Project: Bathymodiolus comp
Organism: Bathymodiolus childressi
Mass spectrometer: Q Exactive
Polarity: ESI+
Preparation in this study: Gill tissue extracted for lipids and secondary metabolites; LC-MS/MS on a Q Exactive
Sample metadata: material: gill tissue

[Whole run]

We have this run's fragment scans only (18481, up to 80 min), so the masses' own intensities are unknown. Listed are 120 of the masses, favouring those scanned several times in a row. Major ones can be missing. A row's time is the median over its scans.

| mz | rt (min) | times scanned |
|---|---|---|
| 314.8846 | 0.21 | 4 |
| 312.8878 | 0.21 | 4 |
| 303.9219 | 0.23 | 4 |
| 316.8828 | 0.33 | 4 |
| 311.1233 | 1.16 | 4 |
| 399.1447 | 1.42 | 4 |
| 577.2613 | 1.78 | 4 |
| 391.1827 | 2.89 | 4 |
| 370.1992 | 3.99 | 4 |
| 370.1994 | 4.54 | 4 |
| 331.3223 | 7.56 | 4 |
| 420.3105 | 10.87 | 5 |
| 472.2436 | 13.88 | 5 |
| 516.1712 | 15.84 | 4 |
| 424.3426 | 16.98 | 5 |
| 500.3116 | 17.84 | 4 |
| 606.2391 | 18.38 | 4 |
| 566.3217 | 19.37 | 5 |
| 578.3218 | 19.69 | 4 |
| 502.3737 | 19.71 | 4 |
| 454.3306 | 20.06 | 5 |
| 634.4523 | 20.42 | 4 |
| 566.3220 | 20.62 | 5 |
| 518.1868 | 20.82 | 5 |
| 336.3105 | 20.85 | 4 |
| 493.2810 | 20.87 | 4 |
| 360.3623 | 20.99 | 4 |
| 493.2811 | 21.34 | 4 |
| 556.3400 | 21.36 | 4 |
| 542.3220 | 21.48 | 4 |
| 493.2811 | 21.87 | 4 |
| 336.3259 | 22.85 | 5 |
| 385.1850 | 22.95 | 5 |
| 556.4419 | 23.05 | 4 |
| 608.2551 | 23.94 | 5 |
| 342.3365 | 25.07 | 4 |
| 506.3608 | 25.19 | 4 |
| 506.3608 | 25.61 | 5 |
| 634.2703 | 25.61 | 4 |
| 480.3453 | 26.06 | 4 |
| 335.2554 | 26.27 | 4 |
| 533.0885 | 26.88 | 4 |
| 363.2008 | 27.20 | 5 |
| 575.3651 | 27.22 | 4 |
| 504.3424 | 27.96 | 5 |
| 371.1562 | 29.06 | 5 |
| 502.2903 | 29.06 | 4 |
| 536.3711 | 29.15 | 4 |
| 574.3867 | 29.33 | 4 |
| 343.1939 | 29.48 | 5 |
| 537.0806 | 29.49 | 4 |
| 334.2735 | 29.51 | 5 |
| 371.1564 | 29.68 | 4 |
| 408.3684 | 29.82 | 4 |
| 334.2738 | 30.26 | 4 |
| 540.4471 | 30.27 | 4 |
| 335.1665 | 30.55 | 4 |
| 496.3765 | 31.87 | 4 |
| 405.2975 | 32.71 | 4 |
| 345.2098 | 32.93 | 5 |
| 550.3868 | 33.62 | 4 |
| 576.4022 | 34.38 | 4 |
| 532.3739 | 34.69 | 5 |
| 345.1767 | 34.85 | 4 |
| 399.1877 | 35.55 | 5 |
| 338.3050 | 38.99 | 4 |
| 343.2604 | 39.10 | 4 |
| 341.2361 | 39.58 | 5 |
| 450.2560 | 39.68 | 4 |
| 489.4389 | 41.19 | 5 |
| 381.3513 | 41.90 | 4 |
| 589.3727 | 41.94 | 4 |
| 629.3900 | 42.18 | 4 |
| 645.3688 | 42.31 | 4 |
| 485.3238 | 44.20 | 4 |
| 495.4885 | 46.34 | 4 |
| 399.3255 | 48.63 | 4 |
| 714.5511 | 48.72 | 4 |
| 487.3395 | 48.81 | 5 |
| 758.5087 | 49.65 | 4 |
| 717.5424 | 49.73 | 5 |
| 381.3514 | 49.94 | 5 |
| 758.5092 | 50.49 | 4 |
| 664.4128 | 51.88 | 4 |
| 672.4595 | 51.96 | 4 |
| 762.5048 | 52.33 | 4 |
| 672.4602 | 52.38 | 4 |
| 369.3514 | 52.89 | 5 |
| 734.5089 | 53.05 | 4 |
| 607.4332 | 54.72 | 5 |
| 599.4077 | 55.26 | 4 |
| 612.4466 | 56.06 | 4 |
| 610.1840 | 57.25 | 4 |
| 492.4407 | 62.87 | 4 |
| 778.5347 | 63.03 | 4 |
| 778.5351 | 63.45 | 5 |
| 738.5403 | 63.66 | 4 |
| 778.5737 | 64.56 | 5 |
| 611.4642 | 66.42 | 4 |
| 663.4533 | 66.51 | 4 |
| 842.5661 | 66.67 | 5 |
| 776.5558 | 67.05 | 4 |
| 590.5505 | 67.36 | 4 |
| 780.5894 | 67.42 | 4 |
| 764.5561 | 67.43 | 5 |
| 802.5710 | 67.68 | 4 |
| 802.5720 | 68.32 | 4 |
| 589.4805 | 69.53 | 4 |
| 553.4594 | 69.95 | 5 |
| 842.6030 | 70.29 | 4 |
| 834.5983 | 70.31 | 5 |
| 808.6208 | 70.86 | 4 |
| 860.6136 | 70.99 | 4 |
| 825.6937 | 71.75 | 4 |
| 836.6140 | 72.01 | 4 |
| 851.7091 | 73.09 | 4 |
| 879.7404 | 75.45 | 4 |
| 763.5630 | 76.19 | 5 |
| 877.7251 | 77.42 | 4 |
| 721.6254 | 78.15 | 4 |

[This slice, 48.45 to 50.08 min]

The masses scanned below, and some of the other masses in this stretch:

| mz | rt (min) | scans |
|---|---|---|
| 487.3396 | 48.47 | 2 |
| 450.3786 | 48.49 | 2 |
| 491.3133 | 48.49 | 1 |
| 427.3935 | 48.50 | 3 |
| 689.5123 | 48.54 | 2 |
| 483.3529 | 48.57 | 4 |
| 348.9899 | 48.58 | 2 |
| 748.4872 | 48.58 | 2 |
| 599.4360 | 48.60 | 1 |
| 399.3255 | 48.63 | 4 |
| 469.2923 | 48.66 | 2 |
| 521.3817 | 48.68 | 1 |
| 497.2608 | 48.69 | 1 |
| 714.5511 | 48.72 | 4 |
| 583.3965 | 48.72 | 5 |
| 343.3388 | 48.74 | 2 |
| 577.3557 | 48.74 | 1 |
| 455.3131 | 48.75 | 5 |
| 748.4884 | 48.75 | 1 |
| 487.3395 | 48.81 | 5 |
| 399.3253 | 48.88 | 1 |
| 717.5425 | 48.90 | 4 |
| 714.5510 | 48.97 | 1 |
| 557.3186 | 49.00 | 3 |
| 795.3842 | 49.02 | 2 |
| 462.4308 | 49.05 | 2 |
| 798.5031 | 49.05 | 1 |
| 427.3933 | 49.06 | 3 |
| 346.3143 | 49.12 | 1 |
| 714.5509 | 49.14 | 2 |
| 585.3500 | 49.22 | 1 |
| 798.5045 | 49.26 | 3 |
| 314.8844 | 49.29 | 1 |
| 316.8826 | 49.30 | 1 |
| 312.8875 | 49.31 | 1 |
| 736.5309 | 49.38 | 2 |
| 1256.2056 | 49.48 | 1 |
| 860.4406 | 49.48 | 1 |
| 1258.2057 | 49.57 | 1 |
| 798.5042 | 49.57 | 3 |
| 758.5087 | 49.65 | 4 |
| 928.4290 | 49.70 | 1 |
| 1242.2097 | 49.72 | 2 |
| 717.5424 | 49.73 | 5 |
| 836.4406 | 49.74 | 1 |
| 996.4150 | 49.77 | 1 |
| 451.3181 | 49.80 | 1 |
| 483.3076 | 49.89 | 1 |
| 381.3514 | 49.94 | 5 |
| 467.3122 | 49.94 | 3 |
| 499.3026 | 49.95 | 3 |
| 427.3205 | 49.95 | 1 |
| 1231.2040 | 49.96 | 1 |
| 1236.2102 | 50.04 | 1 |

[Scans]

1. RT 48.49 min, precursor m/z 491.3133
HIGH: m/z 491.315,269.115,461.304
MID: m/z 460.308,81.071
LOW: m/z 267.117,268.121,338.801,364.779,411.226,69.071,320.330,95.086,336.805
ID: C30H44NaO4+; most likely C30H44O4 as [M+Na]+. No structure assigned.
Annotated peaks:
m/z 491.315 C30H44NaO4+ (precursor)
m/z 461.304 C29H42NaO3+ (CH2O lost)
m/z 269.115 C15H18NaO3+
m/z 95.086 C7H11+
m/z 81.071 C6H9+
m/z 69.071 C5H9+

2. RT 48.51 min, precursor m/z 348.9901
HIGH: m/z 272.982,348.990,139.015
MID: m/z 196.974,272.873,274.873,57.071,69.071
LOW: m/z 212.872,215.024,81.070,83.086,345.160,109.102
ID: Composition C9H18Cl3NaO4P+; not identified further.

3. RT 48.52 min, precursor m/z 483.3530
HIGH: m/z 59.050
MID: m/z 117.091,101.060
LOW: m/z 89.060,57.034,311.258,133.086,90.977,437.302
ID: Likely PPG (8), CC(O)COC(C)COC(C)COC(C)COC(C)COC(C)COC(C)COC(C)CO or a close isomer (C24H50O9, [M+H]+). Likely class: Organooxygen compounds.
Candidates for C24H50O9 [M+H]+, with the chance of each:
PPG (8), CC(O)COC(C)COC(C)COC(C)COC(C)COC(C)COC(C)COC(C)CO (12%)
CC(O)COC(C)COC(C)COC(C)COCC(C)OCC(C)OCC(C)OCC(C)O (8%)
other (80%)
Annotated peaks:
m/z 133.086 C6H13O3+
m/z 117.091 C6H13O2+
m/z 101.060 C5H9O2+
m/z 89.060 C4H9O2+
m/z 59.050 C3H7O+
m/z 57.034 C3H5O+

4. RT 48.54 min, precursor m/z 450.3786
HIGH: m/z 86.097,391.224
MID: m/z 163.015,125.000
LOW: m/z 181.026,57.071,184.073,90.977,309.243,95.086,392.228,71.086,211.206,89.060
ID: By mass alone: 95.086 C7H11+, 86.097 C5H12N+.

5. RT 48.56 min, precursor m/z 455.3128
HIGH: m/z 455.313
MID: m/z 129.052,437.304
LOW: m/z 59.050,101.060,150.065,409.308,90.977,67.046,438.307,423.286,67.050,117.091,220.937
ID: Losses from the precursor: H2O to 437.304, CH2O2 to 409.308. By mass alone: 117.091 C6H13O2+, 101.060 C5H9O2+.

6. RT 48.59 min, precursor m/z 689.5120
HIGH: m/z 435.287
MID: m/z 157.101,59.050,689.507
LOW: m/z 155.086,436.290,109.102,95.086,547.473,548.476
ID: By mass alone: 155.086 C12H11+, 109.102 C8H13+, 95.086 C7H11+, 59.050 C3H7O+.

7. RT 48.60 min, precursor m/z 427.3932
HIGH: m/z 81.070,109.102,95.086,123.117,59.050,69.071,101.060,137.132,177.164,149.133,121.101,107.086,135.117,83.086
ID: C30H51O+; most likely C30H50O as [M+H]+. No structure assigned. This scan alone may not settle the call.
Candidates for C30H50O [M+H]+, with the chance of each:
Friedelin, CC1C(=O)CCC2C1(C)CCC1C2(C)CCC2(C)C3CC(C)(C)CCC3(C)CCC12C (35%)
Germanicol, CC1(C)C=C2C3CCC4C5(C)CCC(O)C(C)(C)C5CCC4(C)C3(C)CCC2(C)CC1 (6%)
CC1C(=O)CCC2C1(C)CCC1(C)C3(C)CCC4(C)CCC(C)(C)CC4C3CCC21C (3%)
other (56%)
Annotated peaks:
m/z 177.164 C13H21+
m/z 149.133 C11H17+
m/z 137.132 C10H17+
m/z 135.117 C10H15+
m/z 123.117 C9H15+
m/z 121.101 C9H13+
m/z 109.102 C8H13+
m/z 107.086 C8H11+
m/z 95.086 C7H11+
m/z 83.086 C6H11+
m/z 81.070 C6H9+
m/z 69.071 C5H9+
m/z 59.050 C3H7O+

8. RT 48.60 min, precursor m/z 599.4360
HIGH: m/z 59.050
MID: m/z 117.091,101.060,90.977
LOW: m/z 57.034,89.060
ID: Tentatively CC(O)COC(C)COC(C)COC(C)COC(C)COCC(C)OCC(C)OCC(C)OCC(C)OCC(C)O or a related isomer (C30H62O11, [M+H]+). Likely class: Organooxygen compounds.
Annotated peaks:
m/z 117.091 C6H13O2+
m/z 101.060 C5H9O2+
m/z 89.060 C4H9O2+
m/z 59.050 C3H7O+
m/z 57.034 C3H5O+

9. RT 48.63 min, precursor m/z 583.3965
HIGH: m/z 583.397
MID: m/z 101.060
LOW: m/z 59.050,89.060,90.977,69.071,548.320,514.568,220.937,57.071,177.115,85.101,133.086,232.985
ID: By mass alone: 101.060 C5H9O2+, 89.060 C4H9O2+, 85.101 C6H13+, 59.050 C3H7O+.

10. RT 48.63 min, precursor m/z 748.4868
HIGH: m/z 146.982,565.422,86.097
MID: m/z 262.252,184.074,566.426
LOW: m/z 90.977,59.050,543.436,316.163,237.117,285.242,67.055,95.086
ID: C40H72NNaO8P+; most likely C40H72NO8P as [M+Na]+. No structure assigned. Likely class: Glycerophospholipids.
Annotated peaks:
m/z 146.982 C2H5NaO4P+
m/z 95.086 C7H11+
m/z 86.097 C5H12N+
m/z 67.055 C5H7+
m/z 59.050 C3H7O+

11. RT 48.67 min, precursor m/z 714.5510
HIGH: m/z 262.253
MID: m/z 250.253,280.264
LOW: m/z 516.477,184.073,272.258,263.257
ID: Composition C40H76NO9+; not identified further.

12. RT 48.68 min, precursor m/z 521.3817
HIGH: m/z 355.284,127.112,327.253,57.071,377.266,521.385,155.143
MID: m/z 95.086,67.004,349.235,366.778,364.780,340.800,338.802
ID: C29H54NaO6+; most likely C29H54O6 as [M+Na]+. No structure assigned. Likely class: Glycerolipids.
Annotated peaks:
m/z 521.385 C29H54NaO6+ (precursor)
m/z 355.284 C19H40NaO4+
m/z 349.235 C19H34NaO4+
m/z 327.253 C19H35O4+
m/z 155.143 C10H19O+
m/z 127.112 C8H15O+
m/z 95.086 C7H11+
m/z 57.071 C4H9+

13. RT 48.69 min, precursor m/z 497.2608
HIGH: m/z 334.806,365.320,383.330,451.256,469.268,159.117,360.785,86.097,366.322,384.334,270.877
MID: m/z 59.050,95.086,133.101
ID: Losses from the precursor: CO to 469.268, CH2O2 to 451.256. By mass alone: 133.101 C10H13+, 95.086 C7H11+, 86.097 C5H12N+, 59.050 C3H7O+.

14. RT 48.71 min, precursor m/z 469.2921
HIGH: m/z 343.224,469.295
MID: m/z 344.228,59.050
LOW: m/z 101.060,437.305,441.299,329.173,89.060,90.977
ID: By mass alone: 101.060 C5H9O2+, 89.060 C4H9O2+.

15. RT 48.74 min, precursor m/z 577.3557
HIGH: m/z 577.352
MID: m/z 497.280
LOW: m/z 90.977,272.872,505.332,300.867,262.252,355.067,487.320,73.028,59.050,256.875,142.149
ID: By mass alone: 73.028 C3H5O2+, 59.050 C3H7O+.

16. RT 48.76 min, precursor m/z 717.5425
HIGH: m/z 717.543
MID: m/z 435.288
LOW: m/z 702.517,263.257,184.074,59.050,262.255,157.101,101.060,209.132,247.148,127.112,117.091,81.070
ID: By mass alone: 157.101 C12H13+, 117.091 C6H13O2+, 101.060 C5H9O2+, 81.070 C6H9+, 59.050 C3H7O+.

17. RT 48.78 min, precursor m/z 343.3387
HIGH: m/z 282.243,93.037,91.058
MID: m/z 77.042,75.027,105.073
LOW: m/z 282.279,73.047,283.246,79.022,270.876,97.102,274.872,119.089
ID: By mass alone: 97.102 C7H13+.

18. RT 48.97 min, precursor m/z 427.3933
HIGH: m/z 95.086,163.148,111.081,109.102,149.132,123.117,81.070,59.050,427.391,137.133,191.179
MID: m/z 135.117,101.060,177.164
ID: Composition C30H51O+; not identified further. Likely class: Prenol lipids.
Annotated peaks:
m/z 427.391 C30H51O+ (precursor)
m/z 191.179 C14H23+
m/z 177.164 C13H21+
m/z 163.148 C12H19+
m/z 149.132 C11H17+
m/z 137.133 C10H17+
m/z 135.117 C10H15+
m/z 123.117 C9H15+
m/z 111.081 C7H11O+
m/z 109.102 C8H13+
m/z 95.086 C7H11+
m/z 81.070 C6H9+
m/z 59.050 C3H7O+

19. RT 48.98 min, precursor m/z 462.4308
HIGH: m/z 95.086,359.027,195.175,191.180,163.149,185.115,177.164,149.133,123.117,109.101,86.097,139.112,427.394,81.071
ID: Composition C30H56NO2+; not identified further.
Annotated peaks:
m/z 427.394 C30H51O+ (H2O + NH3 lost)
m/z 195.175 C13H23O+
m/z 191.180 C14H23+
m/z 177.164 C13H21+
m/z 163.149 C12H19+
m/z 149.133 C11H17+
m/z 139.112 C9H15O+
m/z 123.117 C9H15+
m/z 109.101 C8H13+
m/z 95.086 C7H11+
m/z 81.071 C6H9+

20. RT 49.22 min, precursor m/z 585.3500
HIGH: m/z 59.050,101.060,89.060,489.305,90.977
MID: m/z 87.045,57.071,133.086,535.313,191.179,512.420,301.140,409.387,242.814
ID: By mass alone: 101.060 C5H9O2+, 89.060 C4H9O2+, 87.045 C4H7O2+. Often a marker: 89.060 (polyethylene glycol unit); isomers are possible.

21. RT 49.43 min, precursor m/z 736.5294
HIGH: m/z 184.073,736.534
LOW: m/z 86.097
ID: ether phosphatidylcholine; PC O-34:6; C42H74NO7P; [M+H]+.
Annotated peaks:
m/z 736.534 C42H75NO7P+ (precursor)
m/z 184.073 C5H15NO4P+
m/z 86.097 C5H12N+

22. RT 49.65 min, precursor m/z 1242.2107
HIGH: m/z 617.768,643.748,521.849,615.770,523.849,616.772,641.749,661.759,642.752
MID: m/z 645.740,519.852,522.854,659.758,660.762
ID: Not annotated.

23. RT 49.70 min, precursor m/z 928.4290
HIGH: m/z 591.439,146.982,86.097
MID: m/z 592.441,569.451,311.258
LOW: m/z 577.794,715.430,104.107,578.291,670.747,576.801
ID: By mass alone: 104.107 C5H14NO+, 86.097 C5H12N+.

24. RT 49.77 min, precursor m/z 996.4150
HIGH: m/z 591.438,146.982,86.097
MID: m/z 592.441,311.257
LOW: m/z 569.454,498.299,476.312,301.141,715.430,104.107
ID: By mass alone: 104.107 C5H14NO+, 86.097 C5H12N+.

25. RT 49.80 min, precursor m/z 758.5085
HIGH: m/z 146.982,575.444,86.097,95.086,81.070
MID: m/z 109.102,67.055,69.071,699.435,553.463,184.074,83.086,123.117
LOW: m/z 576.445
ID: C42H74NNaO7P+; most likely C42H74NO7P as [M+Na]+. No structure assigned. Likely class: Glycerophospholipids.
Annotated peaks:
m/z 146.982 C2H5NaO4P+
m/z 123.117 C9H15+
m/z 109.102 C8H13+
m/z 95.086 C7H11+
m/z 86.097 C5H12N+
m/z 83.086 C6H11+
m/z 81.070 C6H9+
m/z 69.071 C5H9+
m/z 67.055 C5H7+

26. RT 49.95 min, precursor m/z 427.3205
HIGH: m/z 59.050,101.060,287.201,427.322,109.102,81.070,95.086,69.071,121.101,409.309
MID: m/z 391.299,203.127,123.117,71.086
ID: Composition C28H43O3+; not identified further.
Annotated peaks:
m/z 427.322 C28H43O3+ (precursor)
m/z 287.201 C19H27O2+
m/z 123.117 C9H15+
m/z 121.101 C9H13+
m/z 109.102 C8H13+
m/z 101.060 C5H9O2+
m/z 95.086 C7H11+
m/z 81.070 C6H9+
m/z 71.086 C5H11+
m/z 69.071 C5H9+
m/z 59.050 C3H7O+

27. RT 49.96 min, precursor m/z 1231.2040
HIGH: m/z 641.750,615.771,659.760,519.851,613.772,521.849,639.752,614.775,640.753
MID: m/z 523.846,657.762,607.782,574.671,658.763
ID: Unassigned.

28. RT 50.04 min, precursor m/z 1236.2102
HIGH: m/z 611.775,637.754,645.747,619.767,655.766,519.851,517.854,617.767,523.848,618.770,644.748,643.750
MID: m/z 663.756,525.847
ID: Unassigned.

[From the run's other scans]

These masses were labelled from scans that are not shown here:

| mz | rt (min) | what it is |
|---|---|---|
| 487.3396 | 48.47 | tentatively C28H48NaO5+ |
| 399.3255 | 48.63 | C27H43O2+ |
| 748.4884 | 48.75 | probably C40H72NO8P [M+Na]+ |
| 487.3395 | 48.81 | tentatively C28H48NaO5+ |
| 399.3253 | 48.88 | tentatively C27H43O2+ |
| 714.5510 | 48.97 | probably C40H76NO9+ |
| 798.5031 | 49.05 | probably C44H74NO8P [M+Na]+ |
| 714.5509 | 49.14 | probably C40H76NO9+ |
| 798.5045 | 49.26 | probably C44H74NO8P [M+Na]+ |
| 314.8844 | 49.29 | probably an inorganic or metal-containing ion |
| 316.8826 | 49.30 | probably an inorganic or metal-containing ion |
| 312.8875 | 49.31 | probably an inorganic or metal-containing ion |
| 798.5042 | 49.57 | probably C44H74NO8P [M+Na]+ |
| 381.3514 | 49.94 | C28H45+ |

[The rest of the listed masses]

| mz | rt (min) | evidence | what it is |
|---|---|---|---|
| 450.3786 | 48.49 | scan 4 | no label |
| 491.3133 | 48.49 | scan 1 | probably C30H44O4 [M+Na]+ |
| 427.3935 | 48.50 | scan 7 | probably C30H50O [M+H]+ |
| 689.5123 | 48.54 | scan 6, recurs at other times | no label (perhaps background, or a peak's tail) |
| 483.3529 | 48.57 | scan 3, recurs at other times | likely PPG (8) or an isomer, C24H50O9 [M+H]+, usually a lab contaminant (perhaps background, or a peak's tail) |
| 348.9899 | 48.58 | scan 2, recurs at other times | probably C9H18Cl3NaO4P+ (perhaps background, or a peak's tail) |
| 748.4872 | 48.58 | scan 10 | probably C40H72NO8P [M+Na]+ |
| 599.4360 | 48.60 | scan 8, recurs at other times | tentatively CC(O)COC(C)COC(C)COC(C)COC(C)COCC(C)OCC(C)OCC(C)OCC(C)OCC(C)O or an isomer, C30H62O11 [M+H]+, usually a lab contaminant (perhaps background, or a peak's tail) |
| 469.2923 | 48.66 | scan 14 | no label |
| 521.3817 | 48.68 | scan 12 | probably C29H54O6 [M+Na]+ |
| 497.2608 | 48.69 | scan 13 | no label |
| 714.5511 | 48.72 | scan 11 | probably C40H76NO9+ |
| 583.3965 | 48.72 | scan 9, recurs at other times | no label (perhaps background, or a peak's tail) |
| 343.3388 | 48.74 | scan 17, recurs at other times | no label (perhaps background, or a peak's tail) |
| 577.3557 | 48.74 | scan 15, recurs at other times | no label (perhaps background, or a peak's tail) |
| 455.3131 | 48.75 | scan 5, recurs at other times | no label (perhaps background, or a peak's tail) |
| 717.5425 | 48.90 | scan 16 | no label |
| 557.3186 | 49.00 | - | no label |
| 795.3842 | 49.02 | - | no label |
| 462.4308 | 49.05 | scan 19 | C30H56NO2+ |
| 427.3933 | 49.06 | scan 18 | C30H51O+ |
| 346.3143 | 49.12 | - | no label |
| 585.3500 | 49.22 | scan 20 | no label |
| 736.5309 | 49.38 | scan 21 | PC O-34:6, C42H74NO7P [M+H]+ |
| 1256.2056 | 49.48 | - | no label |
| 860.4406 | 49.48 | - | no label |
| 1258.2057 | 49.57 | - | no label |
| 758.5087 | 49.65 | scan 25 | probably C42H74NO7P [M+Na]+ |
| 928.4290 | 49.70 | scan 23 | no label |
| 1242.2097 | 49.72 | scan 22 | no label |
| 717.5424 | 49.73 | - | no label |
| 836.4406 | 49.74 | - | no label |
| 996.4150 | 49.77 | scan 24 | no label |
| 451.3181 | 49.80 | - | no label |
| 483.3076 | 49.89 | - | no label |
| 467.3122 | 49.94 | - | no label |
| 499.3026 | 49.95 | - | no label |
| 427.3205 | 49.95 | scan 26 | C28H43O3+ |
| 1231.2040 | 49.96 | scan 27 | no label |
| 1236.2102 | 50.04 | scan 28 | no label |